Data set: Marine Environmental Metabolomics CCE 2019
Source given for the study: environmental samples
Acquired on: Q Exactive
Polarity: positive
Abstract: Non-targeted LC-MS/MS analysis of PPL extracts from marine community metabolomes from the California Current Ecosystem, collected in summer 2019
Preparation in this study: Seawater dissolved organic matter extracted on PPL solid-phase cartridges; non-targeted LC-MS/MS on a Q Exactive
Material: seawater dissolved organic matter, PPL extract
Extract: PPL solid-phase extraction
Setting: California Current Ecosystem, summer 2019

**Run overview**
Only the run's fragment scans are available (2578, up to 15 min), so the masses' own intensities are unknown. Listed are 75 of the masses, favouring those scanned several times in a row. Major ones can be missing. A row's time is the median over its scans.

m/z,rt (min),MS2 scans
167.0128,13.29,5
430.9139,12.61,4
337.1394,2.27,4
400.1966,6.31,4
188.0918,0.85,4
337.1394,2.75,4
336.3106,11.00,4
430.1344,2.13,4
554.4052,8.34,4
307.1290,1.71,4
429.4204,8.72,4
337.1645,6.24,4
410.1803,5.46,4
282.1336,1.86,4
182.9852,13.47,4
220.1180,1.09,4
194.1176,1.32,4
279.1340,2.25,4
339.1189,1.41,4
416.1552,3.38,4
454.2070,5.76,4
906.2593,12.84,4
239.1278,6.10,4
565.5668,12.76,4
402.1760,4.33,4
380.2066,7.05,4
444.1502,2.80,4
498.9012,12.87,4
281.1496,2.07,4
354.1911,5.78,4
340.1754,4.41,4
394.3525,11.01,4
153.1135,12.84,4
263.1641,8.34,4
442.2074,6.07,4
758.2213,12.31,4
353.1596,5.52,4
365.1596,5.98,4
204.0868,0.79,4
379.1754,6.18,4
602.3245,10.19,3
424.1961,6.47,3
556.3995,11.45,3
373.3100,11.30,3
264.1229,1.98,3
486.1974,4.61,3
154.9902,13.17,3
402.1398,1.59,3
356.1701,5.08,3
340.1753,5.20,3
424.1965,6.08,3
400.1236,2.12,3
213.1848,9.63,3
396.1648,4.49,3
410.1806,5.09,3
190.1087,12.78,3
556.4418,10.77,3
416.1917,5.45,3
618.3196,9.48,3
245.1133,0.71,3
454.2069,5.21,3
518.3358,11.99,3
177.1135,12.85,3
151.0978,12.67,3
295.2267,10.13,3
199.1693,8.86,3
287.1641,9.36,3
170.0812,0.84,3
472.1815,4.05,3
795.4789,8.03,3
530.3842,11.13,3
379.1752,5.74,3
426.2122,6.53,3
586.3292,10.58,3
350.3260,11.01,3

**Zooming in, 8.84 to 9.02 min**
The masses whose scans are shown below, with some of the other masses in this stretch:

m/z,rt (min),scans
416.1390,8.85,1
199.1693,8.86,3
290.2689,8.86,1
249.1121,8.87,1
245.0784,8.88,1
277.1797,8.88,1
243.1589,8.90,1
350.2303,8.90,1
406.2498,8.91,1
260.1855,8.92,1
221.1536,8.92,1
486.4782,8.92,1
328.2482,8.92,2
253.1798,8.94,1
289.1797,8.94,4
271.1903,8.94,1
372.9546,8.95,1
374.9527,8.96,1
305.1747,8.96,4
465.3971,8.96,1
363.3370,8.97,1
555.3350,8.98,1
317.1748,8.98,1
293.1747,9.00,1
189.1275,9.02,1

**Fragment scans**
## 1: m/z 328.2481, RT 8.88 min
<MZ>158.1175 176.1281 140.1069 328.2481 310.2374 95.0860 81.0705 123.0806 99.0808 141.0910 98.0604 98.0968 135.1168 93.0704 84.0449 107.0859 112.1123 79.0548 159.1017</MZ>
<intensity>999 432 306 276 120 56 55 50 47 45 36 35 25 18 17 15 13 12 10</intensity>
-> [M+H]+ of C18H33NO4; probably CC(C)CC1NC(=O)CCCCCCCC(C)OC(=O)CC1O or a near isomer. (p = 0.77).
Possible structures for C18H33NO4 [M+H]+ (probability): 0.32 CC(C)CC1NC(=O)CCCCCCCC(C)OC(=O)CC1O; 0.68 not listed
Peaks: m/z 328.2481 C18H34NO4+ precursor; m/z 176.1281 C8H18NO3+ loss of C10H16O; m/z 158.1175 C8H16NO2+ loss of C10H18O2; m/z 141.0910 C8H13O2+ loss of C10H21NO2; m/z 140.1069 C8H14NO+ loss of C10H20O3; m/z 123.0806 C8H11O+; m/z 99.0808 C6H11O+; m/z 95.0860 C7H11+; m/z 81.0705 C6H9+

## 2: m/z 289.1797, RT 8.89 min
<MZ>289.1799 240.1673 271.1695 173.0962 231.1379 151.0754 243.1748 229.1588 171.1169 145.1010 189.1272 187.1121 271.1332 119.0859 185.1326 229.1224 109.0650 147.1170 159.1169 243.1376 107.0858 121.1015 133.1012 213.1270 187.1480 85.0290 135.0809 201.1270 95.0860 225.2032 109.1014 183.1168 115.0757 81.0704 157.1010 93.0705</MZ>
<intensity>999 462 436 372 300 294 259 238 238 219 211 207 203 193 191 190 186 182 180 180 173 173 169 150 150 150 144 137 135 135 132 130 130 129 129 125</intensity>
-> The ion is C18H25O3+. (p = 0.99).
Peaks: m/z 289.1799 C18H25O3+ precursor; m/z 271.1695 C18H23O2+ loss of H2O; m/z 243.1748 C17H23O+ loss of CH2O2; m/z 231.1379 C15H19O2+ loss of C3H6O; m/z 229.1588 C16H21O+ loss of C2H4O2; m/z 229.1224 C15H17O2+ loss of C3H8O; m/z 201.1270 C14H17O+ loss of C4H8O2; m/z 189.1272 C13H17O+ loss of C5H8O2; m/z 187.1480 C14H19+ loss of C4H6O3; m/z 187.1121 C13H15O+ loss of C5H10O2; m/z 185.1326 C14H17+ loss of C4H8O3; m/z 183.1168 C14H15+ loss of C4H10O3; m/z 173.0962 C12H13O+ loss of C6H12O2; m/z 171.1169 C13H15+ loss of C5H10O3; m/z 159.1169 C12H15+ loss of C6H10O3; m/z 157.1010 C12H13+ loss of C6H12O3; m/z 151.0754 C9H11O2+ loss of C9H14O; m/z 147.1170 C11H15+ loss of C7H10O3; m/z 135.0809 C9H11O+ loss of C9H14O2; m/z 119.0859 C9H11+ loss of C9H14O3; m/z 115.0757 C6H11O2+ loss of C12H14O; m/z 109.1014 C8H13+ loss of C10H12O3; m/z 109.0650 C7H9O+ loss of C11H16O2; m/z 107.0858 C8H11+ loss of C10H14O3; m/z 95.0860 C7H11+ loss of C11H14O3; m/z 93.0705 C7H9+ loss of C11H16O3; m/z 85.0290 C4H5O2+; m/z 81.0704 C6H9+

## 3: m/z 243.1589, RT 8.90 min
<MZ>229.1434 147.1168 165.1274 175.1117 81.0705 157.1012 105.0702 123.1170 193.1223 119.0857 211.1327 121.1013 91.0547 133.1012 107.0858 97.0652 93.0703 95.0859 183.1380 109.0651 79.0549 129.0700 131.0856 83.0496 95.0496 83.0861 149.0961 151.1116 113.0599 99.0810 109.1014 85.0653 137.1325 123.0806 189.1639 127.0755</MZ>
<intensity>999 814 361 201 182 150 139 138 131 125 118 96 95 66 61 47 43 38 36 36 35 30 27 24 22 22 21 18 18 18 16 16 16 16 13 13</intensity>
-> Tentatively the lipid FA 12:2;O2 methyl ester (C13H22O4, [M+H]+). (p = 0.55).
Peaks: m/z 229.1434 C12H21O4+ loss of CH2; m/z 211.1327 C12H19O3+ loss of CH4O; m/z 193.1223 C12H17O2+; m/z 175.1117 C12H15O+; m/z 165.1274 C11H17O+ loss of C2H6O3; m/z 157.1012 C12H13+; m/z 147.1168 C11H15+; m/z 123.1170 C9H15+ loss of C4H8O4; m/z 119.0857 C9H11+; m/z 107.0858 C8H11+ loss of C5H12O4; m/z 105.0702 C8H9+; m/z 97.0652 C6H9O+ loss of C7H14O3; m/z 93.0703 C7H9+ loss of C6H14O4; m/z 91.0547 C7H7+; m/z 81.0705 C6H9+ loss of C7H14O4

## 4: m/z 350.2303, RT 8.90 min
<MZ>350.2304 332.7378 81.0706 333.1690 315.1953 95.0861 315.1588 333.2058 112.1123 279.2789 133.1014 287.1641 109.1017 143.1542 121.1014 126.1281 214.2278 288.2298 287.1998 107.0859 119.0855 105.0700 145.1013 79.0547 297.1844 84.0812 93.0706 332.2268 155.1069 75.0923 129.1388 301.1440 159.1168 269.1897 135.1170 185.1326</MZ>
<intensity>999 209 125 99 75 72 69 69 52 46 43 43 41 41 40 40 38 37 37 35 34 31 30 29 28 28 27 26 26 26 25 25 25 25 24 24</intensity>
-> Comes out with scan 1, and the two masses fit one molecule, C18H33NO4, as [M+H]+ there and [M+Na]+ here. The ion is then C18H33NNaO4+.

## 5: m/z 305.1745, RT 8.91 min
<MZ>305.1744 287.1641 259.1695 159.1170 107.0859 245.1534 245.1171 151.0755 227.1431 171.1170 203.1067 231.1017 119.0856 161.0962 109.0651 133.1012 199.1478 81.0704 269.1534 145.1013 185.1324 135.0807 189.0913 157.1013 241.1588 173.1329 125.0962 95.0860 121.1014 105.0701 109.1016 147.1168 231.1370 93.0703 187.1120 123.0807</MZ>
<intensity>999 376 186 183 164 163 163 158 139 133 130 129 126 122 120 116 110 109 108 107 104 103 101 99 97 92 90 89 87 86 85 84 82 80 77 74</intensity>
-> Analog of parthenolide (C=C1C(=O)OC2C1CCC(C)=CCCC1(C)OC21); mass difference +56.0262, +C3H4O. Formula C18H24O4, [M+H]+. The link is tentative.
Peaks: m/z 305.1744 C18H25O4+ precursor; m/z 287.1641 C18H23O3+ loss of H2O; m/z 259.1695 C17H23O2+ loss of CH2O2; m/z 245.1534 C16H21O2+ loss of C2H4O2; m/z 245.1171 C15H17O3+ loss of C3H8O; m/z 241.1588 C17H21O+ loss of CH2O2 + H2O; m/z 231.1017 C14H15O3+ loss of C4H10O; m/z 227.1431 C16H19O+ loss of C2H6O3; m/z 203.1067 C13H15O2+ loss of C5H10O2; m/z 189.0913 C12H13O2+ loss of C6H12O2; m/z 187.1120 C13H15O+ loss of C5H10O3; m/z 185.1324 C14H17+ loss of C4H8O4; m/z 171.1170 C13H15+ loss of C5H10O4; m/z 161.0962 C11H13O+ loss of C7H12O3; m/z 159.1170 C12H15+ loss of C6H10O4; m/z 157.1013 C12H13+ loss of C6H12O4; m/z 151.0755 C9H11O2+ loss of C9H14O2; m/z 147.1168 C11H15+ loss of C7H10O4; m/z 135.0807 C9H11O+ loss of C9H14O3; m/z 125.0962 C8H13O+ loss of C10H12O3; m/z 123.0807 C8H11O+ loss of C10H14O3; m/z 119.0856 C9H11+ loss of C9H14O4; m/z 109.1016 C8H13+ loss of C10H12O4; m/z 109.0651 C7H9O+ loss of C11H16O3; m/z 107.0859 C8H11+ loss of C10H14O4; m/z 105.0701 C8H9+; m/z 95.0860 C7H11+; m/z 93.0703 C7H9+; m/z 81.0704 C6H9+

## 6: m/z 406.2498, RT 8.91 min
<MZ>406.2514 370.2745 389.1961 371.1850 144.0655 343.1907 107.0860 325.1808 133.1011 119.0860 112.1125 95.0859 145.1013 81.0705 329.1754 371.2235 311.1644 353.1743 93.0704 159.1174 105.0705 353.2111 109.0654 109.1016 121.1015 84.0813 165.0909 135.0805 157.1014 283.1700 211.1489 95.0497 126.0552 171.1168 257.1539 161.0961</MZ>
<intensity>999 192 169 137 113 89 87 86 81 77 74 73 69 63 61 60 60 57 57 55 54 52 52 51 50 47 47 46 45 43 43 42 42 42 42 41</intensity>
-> Mass differences fit HCl to 370.2745. Fragments with one fitting formula: 171.1168 C13H15+, 161.0961 C11H13O+, 159.1174 C12H15+, 157.1014 C12H13+, 144.0655 C6H10NO3+, 135.0805 C9H11O+, 126.0552 C6H8NO2+, 119.0860 C9H11+, 112.1125 C7H14N+, 109.1016 C8H13+, 109.0654 C7H9O+, 107.0860 C8H11+, 105.0705 C8H9+, 95.0859 C7H11+, 95.0497 C6H7O+, 93.0704 C7H9+, 84.0813 C5H10N+, 81.0705 C6H9+. Often a marker: 84.0813 (lysine or pipecolate immonium); isomers are possible. No formula scored well. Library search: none.

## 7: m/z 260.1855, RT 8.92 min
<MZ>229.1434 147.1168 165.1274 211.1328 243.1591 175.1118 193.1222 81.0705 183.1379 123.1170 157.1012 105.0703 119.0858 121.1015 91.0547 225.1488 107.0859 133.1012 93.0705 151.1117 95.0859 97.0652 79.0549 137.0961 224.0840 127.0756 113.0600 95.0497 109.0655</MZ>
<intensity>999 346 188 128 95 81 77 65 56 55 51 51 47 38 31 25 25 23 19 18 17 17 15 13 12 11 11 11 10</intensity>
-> Elutes with scan 3, and the two masses fit one molecule, C13H22O4, as [M+H]+ there and [M+NH4]+ here. So this ion is probably C13H26NO4+.
Peaks: m/z 243.1591 C13H23O4+ loss of NH3; m/z 229.1434 C12H21O4+ loss of CH5N; m/z 211.1328 C12H19O3+; m/z 193.1222 C12H17O2+; m/z 183.1379 C11H19O2+ loss of C2H7NO2; m/z 175.1118 C12H15O+; m/z 165.1274 C11H17O+; m/z 157.1012 C12H13+; m/z 147.1168 C11H15+; m/z 123.1170 C9H15+ loss of C4H11NO4; m/z 119.0858 C9H11+; m/z 105.0703 C8H9+; m/z 81.0705 C6H9+ loss of C7H17NO4

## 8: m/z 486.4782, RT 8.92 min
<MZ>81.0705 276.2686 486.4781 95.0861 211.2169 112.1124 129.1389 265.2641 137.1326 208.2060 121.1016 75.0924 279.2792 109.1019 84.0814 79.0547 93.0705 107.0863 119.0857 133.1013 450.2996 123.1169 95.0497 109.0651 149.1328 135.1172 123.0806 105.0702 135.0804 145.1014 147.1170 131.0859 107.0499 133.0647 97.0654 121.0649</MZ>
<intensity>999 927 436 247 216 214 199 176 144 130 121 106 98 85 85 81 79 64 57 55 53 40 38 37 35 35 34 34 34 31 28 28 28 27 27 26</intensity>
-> Likely formula C32H59N3 ([M+H]+, ion C32H60N3+). (p = 0.77).
Possible structures for C32H59N3 [M+H]+ (probability): 0.07 CC(C)=CCCC(C)=CCCC(C)=CCNCCCCNCCCNCC=C(C)CCC=C(C)C (in silico); 0.03 CC(C)=CCCC(C)=CCCC(C)=CCNCCCCN(CC=C(C)CCC=C(C)C)CCCN (in silico); 0.90 not listed
Peaks: m/z 486.4781 C32H60N3+ precursor; m/z 276.2686 C19H34N+; m/z 265.2641 C17H33N2+; m/z 211.2169 C13H27N2+; m/z 208.2060 C14H26N+; m/z 137.1326 C10H17+; m/z 129.1389 C7H17N2+; m/z 123.1169 C9H15+; m/z 119.0857 C9H11+; m/z 112.1124 C7H14N+; m/z 109.1019 C8H13+; m/z 107.0863 C8H11+; m/z 95.0861 C7H11+; m/z 93.0705 C7H9+; m/z 84.0814 C5H10N+; m/z 81.0705 C6H9+; m/z 79.0547 C6H7+; m/z 75.0924 C3H11N2+

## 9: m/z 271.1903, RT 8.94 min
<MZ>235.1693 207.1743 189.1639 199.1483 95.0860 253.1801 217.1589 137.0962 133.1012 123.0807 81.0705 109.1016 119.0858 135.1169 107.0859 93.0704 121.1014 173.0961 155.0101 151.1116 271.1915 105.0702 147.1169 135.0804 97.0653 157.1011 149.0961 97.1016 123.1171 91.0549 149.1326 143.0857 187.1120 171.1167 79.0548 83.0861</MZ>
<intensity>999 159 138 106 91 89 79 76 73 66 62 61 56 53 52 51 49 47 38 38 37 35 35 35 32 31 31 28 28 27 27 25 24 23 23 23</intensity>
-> Tentatively the lipid FA 15:2;O2 (C15H26O4, [M+H]+). (p = 0.59).
Peaks: m/z 271.1915 C15H27O4+ precursor; m/z 253.1801 C15H25O3+ loss of H2O; m/z 235.1693 C15H23O2+ loss of 2 H2O; m/z 217.1589 C15H21O+ loss of 3 H2O; m/z 207.1743 C14H23O+ loss of CH2O2 + H2O; m/z 199.1483 C15H19+; m/z 189.1639 C14H21+; m/z 173.0961 C12H13O+; m/z 137.0962 C9H13O+ loss of C6H14O3; m/z 135.1169 C10H15+ loss of C5H12O4; m/z 123.0807 C8H11O+ loss of C7H16O3; m/z 119.0858 C9H11+; m/z 109.1016 C8H13+ loss of C7H14O4; m/z 107.0859 C8H11+ loss of C7H16O4; m/z 95.0860 C7H11+ loss of C8H16O4; m/z 93.0704 C7H9+ loss of C8H18O4; m/z 81.0705 C6H9+ loss of C9H18O4

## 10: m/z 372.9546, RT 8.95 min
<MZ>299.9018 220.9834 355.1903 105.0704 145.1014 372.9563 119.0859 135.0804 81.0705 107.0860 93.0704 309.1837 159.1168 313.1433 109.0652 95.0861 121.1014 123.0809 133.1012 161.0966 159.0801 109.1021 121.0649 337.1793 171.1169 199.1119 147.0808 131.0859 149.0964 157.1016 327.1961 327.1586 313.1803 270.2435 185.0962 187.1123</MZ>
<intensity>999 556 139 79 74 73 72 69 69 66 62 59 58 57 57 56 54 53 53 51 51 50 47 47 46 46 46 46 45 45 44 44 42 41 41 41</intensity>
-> Likely formula C13H14Br2N2O ([M+H]+, ion C13H15Br2N2O+). (p = 0.97). Class: Indoles and derivatives.
Peaks: m/z 372.9563 C13H15Br2N2O+ precursor; m/z 299.9018 C10H8Br2N+ loss of C3H7NO; m/z 220.9834 C10H8BrN+•; m/z 187.1123 C13H15O+ loss of Br2N2; m/z 185.0962 C13H13O+ loss of H2Br2N2; m/z 171.1169 C13H15+; m/z 161.0966 C11H13O+; m/z 159.1168 C12H15+; m/z 159.0801 C11H11O+; m/z 157.1016 C12H13+; m/z 149.0964 C10H13O+; m/z 147.0808 C10H11O+; m/z 135.0804 C9H11O+; m/z 131.0859 C10H11+; m/z 123.0809 C8H11O+; m/z 121.0649 C8H9O+; m/z 119.0859 C9H11+; m/z 109.1021 C8H13+; m/z 109.0652 C7H9O+; m/z 107.0860 C8H11+; m/z 105.0704 C8H9+; m/z 95.0861 C7H11+; m/z 93.0704 C7H9+; m/z 81.0705 C6H9+

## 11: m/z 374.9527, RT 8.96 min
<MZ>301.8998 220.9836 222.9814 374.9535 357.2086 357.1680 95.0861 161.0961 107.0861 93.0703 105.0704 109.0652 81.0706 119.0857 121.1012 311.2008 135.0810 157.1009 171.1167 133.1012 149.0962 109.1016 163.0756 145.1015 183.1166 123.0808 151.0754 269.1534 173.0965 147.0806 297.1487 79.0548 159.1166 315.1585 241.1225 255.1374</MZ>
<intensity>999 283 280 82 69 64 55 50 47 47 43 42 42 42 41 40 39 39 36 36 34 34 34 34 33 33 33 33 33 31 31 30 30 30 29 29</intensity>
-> Ion formula probably C13H15Br2N2O+. What was isolated is the M+2 isotope of that ion.

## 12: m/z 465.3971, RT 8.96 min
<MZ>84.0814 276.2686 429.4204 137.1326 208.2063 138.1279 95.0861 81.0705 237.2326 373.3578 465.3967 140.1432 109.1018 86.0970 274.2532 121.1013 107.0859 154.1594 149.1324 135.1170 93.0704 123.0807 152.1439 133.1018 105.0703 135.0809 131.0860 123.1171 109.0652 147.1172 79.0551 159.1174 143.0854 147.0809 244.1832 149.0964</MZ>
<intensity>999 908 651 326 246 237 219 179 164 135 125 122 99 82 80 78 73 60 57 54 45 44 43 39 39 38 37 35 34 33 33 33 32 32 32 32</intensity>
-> Fragments with one fitting formula: 154.1594 C10H20N+, 138.1279 C9H16N+, 137.1326 C10H17+, 135.1170 C10H15+, 109.1018 C8H13+, 107.0859 C8H11+, 95.0861 C7H11+, 86.0970 C5H12N+, 84.0814 C5H10N+, 81.0705 C6H9+. Often a marker: 84.0814 (lysine or pipecolate immonium); isomers are possible. No formula scored well. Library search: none.

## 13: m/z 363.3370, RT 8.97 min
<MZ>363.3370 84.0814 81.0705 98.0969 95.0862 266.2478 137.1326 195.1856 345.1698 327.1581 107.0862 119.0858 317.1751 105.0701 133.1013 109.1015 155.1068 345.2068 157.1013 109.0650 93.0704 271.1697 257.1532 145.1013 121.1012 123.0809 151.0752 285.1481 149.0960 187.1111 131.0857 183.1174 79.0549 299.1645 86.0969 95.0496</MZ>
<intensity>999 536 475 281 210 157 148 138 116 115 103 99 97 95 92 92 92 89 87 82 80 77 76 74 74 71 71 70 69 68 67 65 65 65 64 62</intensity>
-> Ion formula probably C23H43N2O+. (p = 0.59).
Peaks: m/z 363.3370 C23H43N2O+ precursor; m/z 266.2478 C17H32NO+ loss of C6H11N; m/z 195.1856 C12H23N2+ loss of C11H20O; m/z 183.1174 C14H15+; m/z 157.1013 C12H13+; m/z 149.0960 C10H13O+; m/z 137.1326 C10H17+; m/z 131.0857 C10H11+; m/z 123.0809 C8H11O+; m/z 119.0858 C9H11+; m/z 109.1015 C8H13+; m/z 109.0650 C7H9O+; m/z 107.0862 C8H11+; m/z 105.0701 C8H9+; m/z 98.0969 C6H12N+; m/z 95.0862 C7H11+; m/z 95.0496 C6H7O+; m/z 93.0704 C7H9+; m/z 86.0969 C5H12N+; m/z 84.0814 C5H10N+; m/z 81.0705 C6H9+; m/z 79.0549 C6H7+

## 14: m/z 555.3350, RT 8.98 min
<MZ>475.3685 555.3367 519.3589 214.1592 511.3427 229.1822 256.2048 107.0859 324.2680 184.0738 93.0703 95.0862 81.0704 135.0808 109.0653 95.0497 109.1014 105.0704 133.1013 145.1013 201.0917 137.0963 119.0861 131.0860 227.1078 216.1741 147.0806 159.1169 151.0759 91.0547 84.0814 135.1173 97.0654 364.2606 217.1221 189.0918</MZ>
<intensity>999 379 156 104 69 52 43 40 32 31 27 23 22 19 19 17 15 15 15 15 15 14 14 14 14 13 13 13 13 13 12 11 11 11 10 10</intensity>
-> Mass differences fit HCl to 519.3589. Candidate ion formulas, none certain: C33H48ClN2O3+, score 0.08. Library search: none.

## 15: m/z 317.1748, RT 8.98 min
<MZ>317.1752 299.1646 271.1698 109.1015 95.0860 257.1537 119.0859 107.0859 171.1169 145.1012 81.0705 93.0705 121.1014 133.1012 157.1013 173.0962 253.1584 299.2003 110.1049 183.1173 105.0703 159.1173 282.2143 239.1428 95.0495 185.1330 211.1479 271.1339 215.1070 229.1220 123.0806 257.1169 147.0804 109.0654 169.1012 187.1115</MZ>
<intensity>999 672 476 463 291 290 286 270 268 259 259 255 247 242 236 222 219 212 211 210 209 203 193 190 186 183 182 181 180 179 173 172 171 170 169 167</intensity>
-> The ion is C19H25O4+. (p = 0.99).
Peaks: m/z 317.1752 C19H25O4+ precursor; m/z 299.1646 C19H23O3+ loss of H2O; m/z 271.1698 C18H23O2+ loss of CH2O2; m/z 271.1339 C17H19O3+ loss of C2H6O; m/z 257.1537 C17H21O2+ loss of C2H4O2; m/z 239.1428 C17H19O+ loss of C2H6O3; m/z 229.1220 C15H17O2+ loss of C4H8O2; m/z 215.1070 C14H15O2+ loss of C5H10O2; m/z 211.1479 C16H19+ loss of C3H6O4; m/z 187.1115 C13H15O+ loss of C6H10O3; m/z 185.1330 C14H17+ loss of C5H8O4; m/z 183.1173 C14H15+ loss of C5H10O4; m/z 173.0962 C12H13O+ loss of C7H12O3; m/z 171.1169 C13H15+ loss of C6H10O4; m/z 169.1012 C13H13+ loss of C6H12O4; m/z 159.1173 C12H15+ loss of C7H10O4; m/z 157.1013 C12H13+ loss of C7H12O4; m/z 147.0804 C10H11O+ loss of C9H14O3; m/z 123.0806 C8H11O+ loss of C11H14O3; m/z 119.0859 C9H11+ loss of C10H14O4; m/z 109.1015 C8H13+; m/z 109.0654 C7H9O+; m/z 107.0859 C8H11+; m/z 105.0703 C8H9+; m/z 95.0860 C7H11+; m/z 95.0495 C6H7O+; m/z 93.0705 C7H9+; m/z 81.0705 C6H9+

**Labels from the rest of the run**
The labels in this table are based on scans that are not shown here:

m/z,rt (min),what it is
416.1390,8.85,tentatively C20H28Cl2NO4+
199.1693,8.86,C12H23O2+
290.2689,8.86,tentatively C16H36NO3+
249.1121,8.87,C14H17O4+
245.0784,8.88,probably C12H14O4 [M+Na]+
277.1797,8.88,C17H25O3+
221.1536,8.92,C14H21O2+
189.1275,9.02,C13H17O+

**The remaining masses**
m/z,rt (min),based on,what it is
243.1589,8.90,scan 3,"tentatively FA 12:2;O2 methyl ester, C13H22O4 [M+H]+"
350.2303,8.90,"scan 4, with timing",probably [M+Na]+ of the molecule that gives 328.2482 (likely CC(C)CC1NC(=O)CCCCCCCC(C)OC(=O)CC1O or an isomer)
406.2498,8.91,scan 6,no label
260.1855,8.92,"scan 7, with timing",probably [M+NH4]+ of the molecule that gives 243.1589 (tentatively FA 12:2;O2 methyl ester)
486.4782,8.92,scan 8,probably C32H59N3 [M+H]+
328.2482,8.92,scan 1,"likely CC(C)CC1NC(=O)CCCCCCCC(C)OC(=O)CC1O or an isomer, C18H33NO4 [M+H]+"
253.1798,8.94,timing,probably [M+H-H2O]+ of the molecule that gives 271.1903 (tentatively FA 15:2;O2)
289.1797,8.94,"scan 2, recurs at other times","C18H25O3+ (perhaps background, or a peak's tail)"
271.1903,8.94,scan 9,"tentatively FA 15:2;O2, C15H26O4 [M+H]+"
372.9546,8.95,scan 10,probably C13H14Br2N2O [M+H]+
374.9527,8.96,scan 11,perhaps an isotope peak of C13H15Br2N2O+
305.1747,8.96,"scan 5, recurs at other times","probably C18H24O4 [M+H]+ (perhaps background, or a peak's tail)"
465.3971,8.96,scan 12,no label
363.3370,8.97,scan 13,tentatively C23H43N2O+
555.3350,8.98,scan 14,no label
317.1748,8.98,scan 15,C19H25O4+
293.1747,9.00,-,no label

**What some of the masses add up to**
- At 8.90 min, 2 masses probably come from one molecule, tentatively FA 12:2;O2 methyl ester (C13H22O4): 243.1589 [M+H]+ and 260.1855 [M+NH4]+.
- At 8.92 min, 2 masses probably come from one molecule, likely CC(C)CC1NC(=O)CCCCCCCC(C)OC(=O)CC1O or an isomer (C18H33NO4): 328.2482 [M+H]+ and 350.2303 [M+Na]+.
- At 8.94 min, 2 masses probably come from one molecule, tentatively FA 15:2;O2 (C15H26O4): 271.1903 [M+H]+ and 253.1798 [M+H-H2O]+.